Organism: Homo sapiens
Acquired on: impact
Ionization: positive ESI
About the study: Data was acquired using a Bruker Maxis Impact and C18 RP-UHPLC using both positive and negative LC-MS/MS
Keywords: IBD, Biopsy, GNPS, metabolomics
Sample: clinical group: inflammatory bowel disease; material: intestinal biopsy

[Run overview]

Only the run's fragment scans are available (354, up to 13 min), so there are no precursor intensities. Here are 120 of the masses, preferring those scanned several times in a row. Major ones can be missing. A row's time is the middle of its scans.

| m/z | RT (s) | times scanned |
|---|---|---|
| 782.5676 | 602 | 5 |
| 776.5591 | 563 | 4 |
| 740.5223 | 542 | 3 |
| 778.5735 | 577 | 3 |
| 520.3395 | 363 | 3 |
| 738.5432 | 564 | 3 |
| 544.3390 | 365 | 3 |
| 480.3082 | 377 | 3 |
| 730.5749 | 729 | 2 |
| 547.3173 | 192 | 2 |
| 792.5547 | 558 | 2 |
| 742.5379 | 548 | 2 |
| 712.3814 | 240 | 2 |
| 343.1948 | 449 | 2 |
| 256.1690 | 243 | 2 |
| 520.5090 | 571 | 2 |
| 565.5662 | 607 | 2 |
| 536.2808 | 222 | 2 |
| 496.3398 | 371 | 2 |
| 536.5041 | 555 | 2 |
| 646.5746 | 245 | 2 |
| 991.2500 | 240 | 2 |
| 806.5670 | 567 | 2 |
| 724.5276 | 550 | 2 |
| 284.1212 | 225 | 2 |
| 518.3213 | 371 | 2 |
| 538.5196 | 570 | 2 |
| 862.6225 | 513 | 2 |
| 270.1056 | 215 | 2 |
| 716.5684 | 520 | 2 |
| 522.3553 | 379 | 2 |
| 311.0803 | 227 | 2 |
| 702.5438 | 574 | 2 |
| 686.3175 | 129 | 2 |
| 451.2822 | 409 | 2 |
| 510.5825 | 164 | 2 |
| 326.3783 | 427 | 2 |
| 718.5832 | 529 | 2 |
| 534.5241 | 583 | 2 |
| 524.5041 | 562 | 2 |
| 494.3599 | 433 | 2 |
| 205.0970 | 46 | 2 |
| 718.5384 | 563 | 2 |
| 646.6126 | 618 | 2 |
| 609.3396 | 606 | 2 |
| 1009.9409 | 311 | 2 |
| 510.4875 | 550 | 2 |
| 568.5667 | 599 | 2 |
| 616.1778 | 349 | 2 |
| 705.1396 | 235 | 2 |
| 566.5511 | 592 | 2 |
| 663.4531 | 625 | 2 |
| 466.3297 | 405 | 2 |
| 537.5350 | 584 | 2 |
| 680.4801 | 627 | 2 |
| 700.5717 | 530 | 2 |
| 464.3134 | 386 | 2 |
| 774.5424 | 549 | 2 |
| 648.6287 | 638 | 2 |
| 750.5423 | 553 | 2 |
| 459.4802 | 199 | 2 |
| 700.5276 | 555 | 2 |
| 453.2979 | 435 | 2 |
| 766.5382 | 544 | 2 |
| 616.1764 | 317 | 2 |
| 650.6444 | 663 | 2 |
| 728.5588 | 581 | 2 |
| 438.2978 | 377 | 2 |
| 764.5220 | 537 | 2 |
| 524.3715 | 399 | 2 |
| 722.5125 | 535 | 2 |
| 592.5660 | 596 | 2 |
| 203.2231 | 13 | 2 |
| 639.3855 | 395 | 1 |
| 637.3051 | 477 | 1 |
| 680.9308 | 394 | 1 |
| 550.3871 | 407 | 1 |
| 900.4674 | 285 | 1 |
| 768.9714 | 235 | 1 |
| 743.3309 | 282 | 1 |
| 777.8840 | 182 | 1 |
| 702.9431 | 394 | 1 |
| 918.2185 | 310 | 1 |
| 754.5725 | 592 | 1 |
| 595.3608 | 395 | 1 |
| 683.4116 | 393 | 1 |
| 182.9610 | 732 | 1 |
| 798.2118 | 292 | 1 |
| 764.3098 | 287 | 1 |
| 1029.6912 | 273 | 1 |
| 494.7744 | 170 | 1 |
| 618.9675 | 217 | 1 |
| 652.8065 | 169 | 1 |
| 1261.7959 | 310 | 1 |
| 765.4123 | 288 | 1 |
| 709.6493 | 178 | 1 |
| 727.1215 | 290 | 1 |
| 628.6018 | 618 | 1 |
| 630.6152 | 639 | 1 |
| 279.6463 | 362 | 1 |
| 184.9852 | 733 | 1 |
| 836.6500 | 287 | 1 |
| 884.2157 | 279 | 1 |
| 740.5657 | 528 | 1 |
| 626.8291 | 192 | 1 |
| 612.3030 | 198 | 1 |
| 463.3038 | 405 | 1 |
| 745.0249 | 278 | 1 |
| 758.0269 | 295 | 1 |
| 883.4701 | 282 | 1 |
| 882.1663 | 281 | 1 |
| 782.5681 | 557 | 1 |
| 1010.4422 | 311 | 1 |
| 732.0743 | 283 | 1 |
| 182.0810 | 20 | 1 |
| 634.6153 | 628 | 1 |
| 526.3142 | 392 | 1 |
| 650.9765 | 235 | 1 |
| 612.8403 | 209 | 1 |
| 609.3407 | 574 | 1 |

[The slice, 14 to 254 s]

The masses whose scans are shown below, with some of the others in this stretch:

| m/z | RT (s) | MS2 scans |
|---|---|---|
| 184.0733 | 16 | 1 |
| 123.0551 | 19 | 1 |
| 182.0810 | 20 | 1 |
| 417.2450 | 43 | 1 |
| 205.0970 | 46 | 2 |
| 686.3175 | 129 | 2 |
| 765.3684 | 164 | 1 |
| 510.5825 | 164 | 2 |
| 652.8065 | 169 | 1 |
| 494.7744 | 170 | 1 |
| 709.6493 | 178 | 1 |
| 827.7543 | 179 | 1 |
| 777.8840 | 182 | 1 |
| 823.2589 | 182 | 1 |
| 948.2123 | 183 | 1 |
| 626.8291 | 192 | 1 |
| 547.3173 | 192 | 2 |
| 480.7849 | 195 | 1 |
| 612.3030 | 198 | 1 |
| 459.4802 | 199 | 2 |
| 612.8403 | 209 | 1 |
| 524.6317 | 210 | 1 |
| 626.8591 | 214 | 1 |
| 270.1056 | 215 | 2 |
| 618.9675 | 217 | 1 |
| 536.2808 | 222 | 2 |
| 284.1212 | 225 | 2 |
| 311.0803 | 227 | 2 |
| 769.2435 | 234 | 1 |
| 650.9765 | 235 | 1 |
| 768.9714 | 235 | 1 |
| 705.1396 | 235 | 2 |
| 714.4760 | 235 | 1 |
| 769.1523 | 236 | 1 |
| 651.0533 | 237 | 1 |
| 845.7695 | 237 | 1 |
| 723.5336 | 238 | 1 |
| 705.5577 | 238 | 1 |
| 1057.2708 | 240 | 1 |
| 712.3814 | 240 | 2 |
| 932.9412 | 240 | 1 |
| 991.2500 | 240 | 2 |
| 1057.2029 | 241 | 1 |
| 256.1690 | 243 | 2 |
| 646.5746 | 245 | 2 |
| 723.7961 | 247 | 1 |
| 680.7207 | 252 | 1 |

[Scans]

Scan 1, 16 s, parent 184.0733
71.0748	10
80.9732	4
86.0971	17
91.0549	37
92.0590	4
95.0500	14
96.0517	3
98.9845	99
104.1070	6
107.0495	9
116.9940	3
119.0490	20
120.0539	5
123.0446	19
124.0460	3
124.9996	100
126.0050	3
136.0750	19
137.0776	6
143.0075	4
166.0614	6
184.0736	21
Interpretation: Formula C5H14NO4P, ion [M+H]+. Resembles Phosphocholine (O(CC[N+](C)(C)C)P(=O)([O-])O) but not peak for peak; possibly an isomer.

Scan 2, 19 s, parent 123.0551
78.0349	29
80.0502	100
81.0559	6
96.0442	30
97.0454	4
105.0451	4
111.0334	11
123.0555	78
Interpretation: C6H6N2O, seen as [M+H]+; assigned to Nicotinamide, NC(=O)c1cccnc1. (p = 0.91). Class: Pyridines and derivatives.
Possible structures for C6H6N2O [M+H]+ (probability):
0.91 Nicotinamide, NC(=O)c1cccnc1
0.09 none of these

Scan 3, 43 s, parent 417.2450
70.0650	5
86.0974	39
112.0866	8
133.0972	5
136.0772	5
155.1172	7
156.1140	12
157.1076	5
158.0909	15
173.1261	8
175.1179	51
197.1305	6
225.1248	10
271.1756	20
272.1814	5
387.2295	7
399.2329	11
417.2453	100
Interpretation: C17H33N6O6+; most likely C17H32N6O6 as [M+H]+. No structure assigned. (p = 0.92)

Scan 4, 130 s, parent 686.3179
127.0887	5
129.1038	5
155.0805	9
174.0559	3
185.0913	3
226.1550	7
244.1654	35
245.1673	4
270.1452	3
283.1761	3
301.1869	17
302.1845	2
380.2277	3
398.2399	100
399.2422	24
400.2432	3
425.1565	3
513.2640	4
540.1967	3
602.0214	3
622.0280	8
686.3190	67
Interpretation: C29H48N7O10S+; most likely C29H47N7O10S as [M+H]+. No structure assigned. (p = 0.93).
Possible structures for C29H47N7O10S [M+H]+ (probability):
0.21 CSCCC(NC(C)=O)C(=O)NC(CC(=O)O)C(=O)N1CCCC1C(=O)NCC(=O)N1CCCC1C(=O)NC(CCCCN)C(=O)O (in silico)
0.79 none of these

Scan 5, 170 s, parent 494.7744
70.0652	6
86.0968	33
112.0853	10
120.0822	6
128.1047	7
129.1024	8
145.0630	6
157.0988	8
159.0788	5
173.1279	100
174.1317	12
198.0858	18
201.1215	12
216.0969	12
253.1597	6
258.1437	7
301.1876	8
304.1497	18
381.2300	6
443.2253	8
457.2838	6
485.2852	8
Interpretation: Low-mass fragments fit 129.1024 C6H13N2O+, 86.0968 C5H12N+, 70.0652 C4H8N+. Often a marker: 86.0968 (leucine or isoleucine immonium); isomers are possible. No formula scored well. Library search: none.

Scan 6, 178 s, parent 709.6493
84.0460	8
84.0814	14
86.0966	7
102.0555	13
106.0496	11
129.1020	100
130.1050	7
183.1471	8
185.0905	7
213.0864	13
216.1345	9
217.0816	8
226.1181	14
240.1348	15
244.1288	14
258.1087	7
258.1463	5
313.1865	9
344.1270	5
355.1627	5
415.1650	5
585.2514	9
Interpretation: Low-mass fragments fit 106.0496 C3H8NO3+, 102.0555 C4H8NO2+, 86.0966 C5H12N+, 84.0814 C5H10N+. No formula scored well. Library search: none.

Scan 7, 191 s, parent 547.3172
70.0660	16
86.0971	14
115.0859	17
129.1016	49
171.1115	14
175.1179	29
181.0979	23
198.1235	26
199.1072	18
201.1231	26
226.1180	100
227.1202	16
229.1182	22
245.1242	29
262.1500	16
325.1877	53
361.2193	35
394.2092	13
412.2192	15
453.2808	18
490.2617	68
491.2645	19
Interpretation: Low-mass fragments fit 115.0859 C5H11N2O+, 86.0971 C5H12N+. No formula scored well. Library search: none.

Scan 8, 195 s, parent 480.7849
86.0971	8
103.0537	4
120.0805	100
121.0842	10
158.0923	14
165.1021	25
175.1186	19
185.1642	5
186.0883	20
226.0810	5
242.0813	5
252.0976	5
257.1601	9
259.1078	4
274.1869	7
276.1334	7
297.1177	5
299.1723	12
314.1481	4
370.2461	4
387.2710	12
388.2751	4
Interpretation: Low-mass fragments fit 165.1021 C9H13N2O+, 158.0923 C6H12N3O2+, 120.0805 C8H10N+, 86.0971 C5H12N+. Often a marker: 120.0805 (phenylalanine immonium); isomers are possible. No formula scored well. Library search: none.

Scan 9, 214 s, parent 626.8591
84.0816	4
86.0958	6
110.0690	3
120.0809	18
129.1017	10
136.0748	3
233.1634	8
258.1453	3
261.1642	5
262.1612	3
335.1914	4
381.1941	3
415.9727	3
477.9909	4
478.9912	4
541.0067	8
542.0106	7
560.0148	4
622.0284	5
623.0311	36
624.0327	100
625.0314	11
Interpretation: Low-mass fragments fit 120.0809 C8H10N+, 86.0958 C5H12N+. Often a marker: 120.0809 (phenylalanine immonium); isomers are possible. No formula scored well. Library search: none.

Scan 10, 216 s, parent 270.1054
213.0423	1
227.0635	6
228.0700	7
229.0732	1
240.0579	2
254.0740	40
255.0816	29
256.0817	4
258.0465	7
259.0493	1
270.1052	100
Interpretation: The ion is C15H16N3S+. (p = 1.00)

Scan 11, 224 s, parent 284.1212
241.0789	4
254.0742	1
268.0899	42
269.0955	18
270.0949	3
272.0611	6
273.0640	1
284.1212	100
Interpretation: The ion is C16H18N3S+. (p = 0.99) Class: Benzothiazines.

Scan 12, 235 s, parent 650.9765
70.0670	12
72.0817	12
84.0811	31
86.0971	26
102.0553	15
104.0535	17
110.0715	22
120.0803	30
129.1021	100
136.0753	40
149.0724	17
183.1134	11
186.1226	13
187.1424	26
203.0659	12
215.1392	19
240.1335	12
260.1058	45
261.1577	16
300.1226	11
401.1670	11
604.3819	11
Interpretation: Low-mass fragments fit 129.1021 C6H13N2O+, 120.0803 C8H10N+, 102.0553 C4H8NO2+, 86.0971 C5H12N+, 84.0811 C5H10N+. Often a marker: 120.0803 (phenylalanine immonium), 86.0971 (leucine or isoleucine immonium), 84.0811 (lysine or pipecolate immonium); isomers are possible. No formula scored well. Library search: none.

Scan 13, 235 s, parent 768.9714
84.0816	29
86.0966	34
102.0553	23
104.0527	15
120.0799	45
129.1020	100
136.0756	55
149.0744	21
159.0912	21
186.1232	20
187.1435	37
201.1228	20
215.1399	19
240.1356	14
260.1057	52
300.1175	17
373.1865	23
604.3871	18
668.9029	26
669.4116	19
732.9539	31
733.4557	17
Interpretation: Low-mass fragments fit 136.0756 C8H10NO+, 129.1020 C6H13N2O+, 120.0799 C8H10N+, 102.0553 C4H8NO2+, 86.0966 C5H12N+. Often a marker: 136.0756 (tyrosine immonium), 120.0799 (phenylalanine immonium), 86.0966 (leucine or isoleucine immonium); isomers are possible. No formula scored well. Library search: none.

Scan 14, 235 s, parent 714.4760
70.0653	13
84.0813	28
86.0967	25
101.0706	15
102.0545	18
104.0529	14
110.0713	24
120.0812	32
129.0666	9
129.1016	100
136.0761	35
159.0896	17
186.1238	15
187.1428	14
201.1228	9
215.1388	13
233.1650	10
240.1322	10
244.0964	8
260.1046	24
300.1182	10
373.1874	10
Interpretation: Low-mass fragments fit 136.0761 C8H10NO+, 120.0812 C8H10N+, 110.0713 C5H8N3+, 86.0967 C5H12N+, 84.0813 C5H10N+. Often a marker: 136.0761 (tyrosine immonium), 120.0812 (phenylalanine immonium), 110.0713 (histidine immonium); isomers are possible. No formula scored well. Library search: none.

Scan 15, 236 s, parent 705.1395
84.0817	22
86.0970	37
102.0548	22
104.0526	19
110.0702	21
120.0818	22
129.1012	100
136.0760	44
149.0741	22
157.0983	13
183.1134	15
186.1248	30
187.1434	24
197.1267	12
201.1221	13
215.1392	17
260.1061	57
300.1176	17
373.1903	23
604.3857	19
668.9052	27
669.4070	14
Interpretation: Low-mass fragments fit 136.0760 C8H10NO+, 102.0548 C4H8NO2+, 86.0970 C5H12N+. Often a marker: 136.0760 (tyrosine immonium), 86.0970 (leucine or isoleucine immonium); isomers are possible. No formula scored well. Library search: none.

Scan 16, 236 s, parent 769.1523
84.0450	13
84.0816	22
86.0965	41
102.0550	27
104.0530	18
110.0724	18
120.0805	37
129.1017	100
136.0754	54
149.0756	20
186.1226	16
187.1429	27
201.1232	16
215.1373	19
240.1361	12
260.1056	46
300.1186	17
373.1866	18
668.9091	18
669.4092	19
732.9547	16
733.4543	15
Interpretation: Low-mass fragments fit 120.0805 C8H10N+, 102.0550 C4H8NO2+, 86.0965 C5H12N+, 84.0450 C4H6NO+. Often a marker: 120.0805 (phenylalanine immonium), 86.0965 (leucine or isoleucine immonium); isomers are possible. No formula scored well. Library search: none.

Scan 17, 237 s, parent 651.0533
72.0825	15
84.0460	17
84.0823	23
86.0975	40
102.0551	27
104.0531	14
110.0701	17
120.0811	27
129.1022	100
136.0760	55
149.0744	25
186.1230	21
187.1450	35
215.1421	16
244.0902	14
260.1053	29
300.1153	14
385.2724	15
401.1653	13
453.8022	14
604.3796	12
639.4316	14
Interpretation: Low-mass fragments fit 136.0760 C8H10NO+, 129.1022 C6H13N2O+, 120.0811 C8H10N+, 102.0551 C4H8NO2+. Often a marker: 136.0760 (tyrosine immonium), 120.0811 (phenylalanine immonium); isomers are possible. No formula scored well. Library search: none.

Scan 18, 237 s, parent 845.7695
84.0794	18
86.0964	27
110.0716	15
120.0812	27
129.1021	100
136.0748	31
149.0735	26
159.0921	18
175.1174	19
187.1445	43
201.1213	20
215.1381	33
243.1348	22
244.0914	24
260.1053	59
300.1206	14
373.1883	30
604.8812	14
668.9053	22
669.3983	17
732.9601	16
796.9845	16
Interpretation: Low-mass fragments fit 159.0921 C10H11N2+, 129.1021 C6H13N2O+, 120.0812 C8H10N+, 86.0964 C5H12N+. Often a marker: 159.0921 (tryptophan immonium), 120.0812 (phenylalanine immonium), 86.0964 (leucine or isoleucine immonium); isomers are possible. No formula scored well. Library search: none.

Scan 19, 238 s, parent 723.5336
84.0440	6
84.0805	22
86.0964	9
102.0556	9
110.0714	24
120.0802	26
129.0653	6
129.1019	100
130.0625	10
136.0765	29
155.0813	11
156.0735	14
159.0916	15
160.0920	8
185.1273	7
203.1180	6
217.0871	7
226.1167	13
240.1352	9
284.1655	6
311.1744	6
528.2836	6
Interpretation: Low-mass fragments fit 159.0916 C10H11N2+, 155.0813 C7H11N2O2+, 120.0802 C8H10N+, 102.0556 C4H8NO2+, 84.0805 C5H10N+. Often a marker: 159.0916 (tryptophan immonium), 120.0802 (phenylalanine immonium), 84.0805 (lysine or pipecolate immonium); isomers are possible. No formula scored well. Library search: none.

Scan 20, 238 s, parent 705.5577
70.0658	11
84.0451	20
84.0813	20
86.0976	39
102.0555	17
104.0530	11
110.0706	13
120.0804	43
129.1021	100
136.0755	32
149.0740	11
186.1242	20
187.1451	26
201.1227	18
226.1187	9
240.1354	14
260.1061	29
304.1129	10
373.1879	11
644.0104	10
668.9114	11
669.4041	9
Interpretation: Low-mass fragments fit 136.0755 C8H10NO+, 129.1021 C6H13N2O+, 120.0804 C8H10N+, 84.0813 C5H10N+, 84.0451 C4H6NO+. Often a marker: 136.0755 (tyrosine immonium), 120.0804 (phenylalanine immonium), 84.0813 (lysine or pipecolate immonium); isomers are possible. No formula scored well. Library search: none.

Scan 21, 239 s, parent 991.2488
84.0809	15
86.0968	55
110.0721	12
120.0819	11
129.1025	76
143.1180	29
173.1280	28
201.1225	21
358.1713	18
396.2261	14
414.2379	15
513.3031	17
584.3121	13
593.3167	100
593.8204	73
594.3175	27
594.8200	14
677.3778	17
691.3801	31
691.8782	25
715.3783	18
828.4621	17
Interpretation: Low-mass fragments fit 143.1180 C7H15N2O+, 129.1025 C6H13N2O+, 86.0968 C5H12N+, 84.0809 C5H10N+. Often a marker: 86.0968 (leucine or isoleucine immonium); isomers are possible. No formula scored well. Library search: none.

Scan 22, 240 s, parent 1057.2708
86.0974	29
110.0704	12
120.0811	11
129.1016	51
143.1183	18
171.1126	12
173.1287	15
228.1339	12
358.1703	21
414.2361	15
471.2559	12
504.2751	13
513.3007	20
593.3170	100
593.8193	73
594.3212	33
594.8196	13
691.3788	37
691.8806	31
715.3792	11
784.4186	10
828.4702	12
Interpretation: Low-mass fragments fit 143.1183 C7H15N2O+, 120.0811 C8H10N+, 110.0704 C5H8N3+. No formula scored well. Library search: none.

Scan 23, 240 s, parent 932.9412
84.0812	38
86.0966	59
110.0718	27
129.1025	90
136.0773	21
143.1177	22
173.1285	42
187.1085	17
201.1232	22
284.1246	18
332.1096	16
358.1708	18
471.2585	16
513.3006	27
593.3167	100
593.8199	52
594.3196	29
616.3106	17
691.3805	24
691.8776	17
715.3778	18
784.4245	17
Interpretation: Low-mass fragments fit 173.1285 C8H17N2O2+, 143.1177 C7H15N2O+, 129.1025 C6H13N2O+, 86.0966 C5H12N+, 84.0812 C5H10N+. Often a marker: 86.0966 (leucine or isoleucine immonium), 84.0812 (lysine or pipecolate immonium); isomers are possible. No formula scored well. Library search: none.

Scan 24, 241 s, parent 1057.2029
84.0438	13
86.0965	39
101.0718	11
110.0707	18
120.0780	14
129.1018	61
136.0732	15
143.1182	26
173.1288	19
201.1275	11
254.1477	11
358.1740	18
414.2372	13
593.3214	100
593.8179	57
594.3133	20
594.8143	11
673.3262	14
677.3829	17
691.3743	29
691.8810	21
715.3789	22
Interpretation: Low-mass fragments fit 143.1182 C7H15N2O+, 110.0707 C5H8N3+, 86.0965 C5H12N+, 84.0438 C4H6NO+. Often a marker: 110.0707 (histidine immonium), 86.0965 (leucine or isoleucine immonium); isomers are possible. No formula scored well. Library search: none.

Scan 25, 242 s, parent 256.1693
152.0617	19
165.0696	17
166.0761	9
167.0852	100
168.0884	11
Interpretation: The ion is C17H22NO+. (p = 1.00) Class: Benzene and substituted derivatives.

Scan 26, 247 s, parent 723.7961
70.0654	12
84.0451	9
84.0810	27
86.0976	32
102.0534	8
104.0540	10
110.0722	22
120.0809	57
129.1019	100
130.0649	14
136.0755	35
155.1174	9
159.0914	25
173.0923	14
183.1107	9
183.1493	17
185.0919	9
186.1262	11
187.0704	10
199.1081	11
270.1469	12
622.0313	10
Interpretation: Low-mass fragments fit 159.0914 C10H11N2+, 136.0755 C8H10NO+, 130.0649 C9H8N+, 120.0809 C8H10N+, 84.0810 C5H10N+. Often a marker: 159.0914 (tryptophan immonium), 136.0755 (tyrosine immonium), 120.0809 (phenylalanine immonium); isomers are possible. No formula scored well. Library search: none.

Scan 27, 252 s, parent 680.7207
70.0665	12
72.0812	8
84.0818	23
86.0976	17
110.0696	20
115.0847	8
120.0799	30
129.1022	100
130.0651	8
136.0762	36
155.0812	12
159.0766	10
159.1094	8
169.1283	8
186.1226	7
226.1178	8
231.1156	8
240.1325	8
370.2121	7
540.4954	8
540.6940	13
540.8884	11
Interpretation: Low-mass fragments fit 159.0766 C6H11N2O3+, 136.0762 C8H10NO+, 130.0651 C9H8N+, 129.1022 C6H13N2O+, 120.0799 C8H10N+. Often a marker: 136.0762 (tyrosine immonium), 120.0799 (phenylalanine immonium); isomers are possible. No formula scored well. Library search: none.

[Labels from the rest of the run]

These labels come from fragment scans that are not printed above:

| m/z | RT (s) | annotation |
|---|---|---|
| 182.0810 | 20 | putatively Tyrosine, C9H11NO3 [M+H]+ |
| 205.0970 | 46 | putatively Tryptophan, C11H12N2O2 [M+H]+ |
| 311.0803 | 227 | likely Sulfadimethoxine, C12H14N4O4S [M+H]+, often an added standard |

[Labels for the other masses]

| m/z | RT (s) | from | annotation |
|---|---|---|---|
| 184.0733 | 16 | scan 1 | tentatively Phosphocholine or an isomer, C5H14NO4P [M+H]+ |
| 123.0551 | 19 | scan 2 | Nicotinamide, C6H6N2O [M+H]+ |
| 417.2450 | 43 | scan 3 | probably C17H32N6O6 [M+H]+ |
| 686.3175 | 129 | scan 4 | probably C29H47N7O10S [M+H]+ |
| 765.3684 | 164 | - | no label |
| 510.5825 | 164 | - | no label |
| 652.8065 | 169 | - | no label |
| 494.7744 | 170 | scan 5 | no label |
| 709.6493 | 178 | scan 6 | no label |
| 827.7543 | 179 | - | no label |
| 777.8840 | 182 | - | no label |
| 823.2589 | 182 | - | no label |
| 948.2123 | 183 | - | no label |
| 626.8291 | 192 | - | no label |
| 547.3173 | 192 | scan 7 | no label |
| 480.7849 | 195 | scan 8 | no label |
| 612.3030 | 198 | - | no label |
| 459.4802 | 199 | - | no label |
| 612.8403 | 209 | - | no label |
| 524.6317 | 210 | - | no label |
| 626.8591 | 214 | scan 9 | no label |
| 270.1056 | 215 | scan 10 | C15H16N3S+ |
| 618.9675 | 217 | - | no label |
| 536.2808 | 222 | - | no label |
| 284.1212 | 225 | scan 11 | C16H18N3S+ |
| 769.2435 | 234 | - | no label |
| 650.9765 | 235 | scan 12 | no label |
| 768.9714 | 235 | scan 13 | no label |
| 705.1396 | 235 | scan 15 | no label |
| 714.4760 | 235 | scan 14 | no label |
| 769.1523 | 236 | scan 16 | no label |
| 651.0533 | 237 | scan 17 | no label |
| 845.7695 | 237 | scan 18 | no label |
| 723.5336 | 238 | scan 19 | no label |
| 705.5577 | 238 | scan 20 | no label |
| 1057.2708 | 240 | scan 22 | no label |
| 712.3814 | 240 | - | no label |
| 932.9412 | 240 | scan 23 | no label |
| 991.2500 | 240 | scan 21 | no label |
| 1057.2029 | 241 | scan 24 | no label |
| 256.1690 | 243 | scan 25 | C17H22NO+ |
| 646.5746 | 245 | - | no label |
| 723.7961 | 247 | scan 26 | no label |
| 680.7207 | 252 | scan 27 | no label |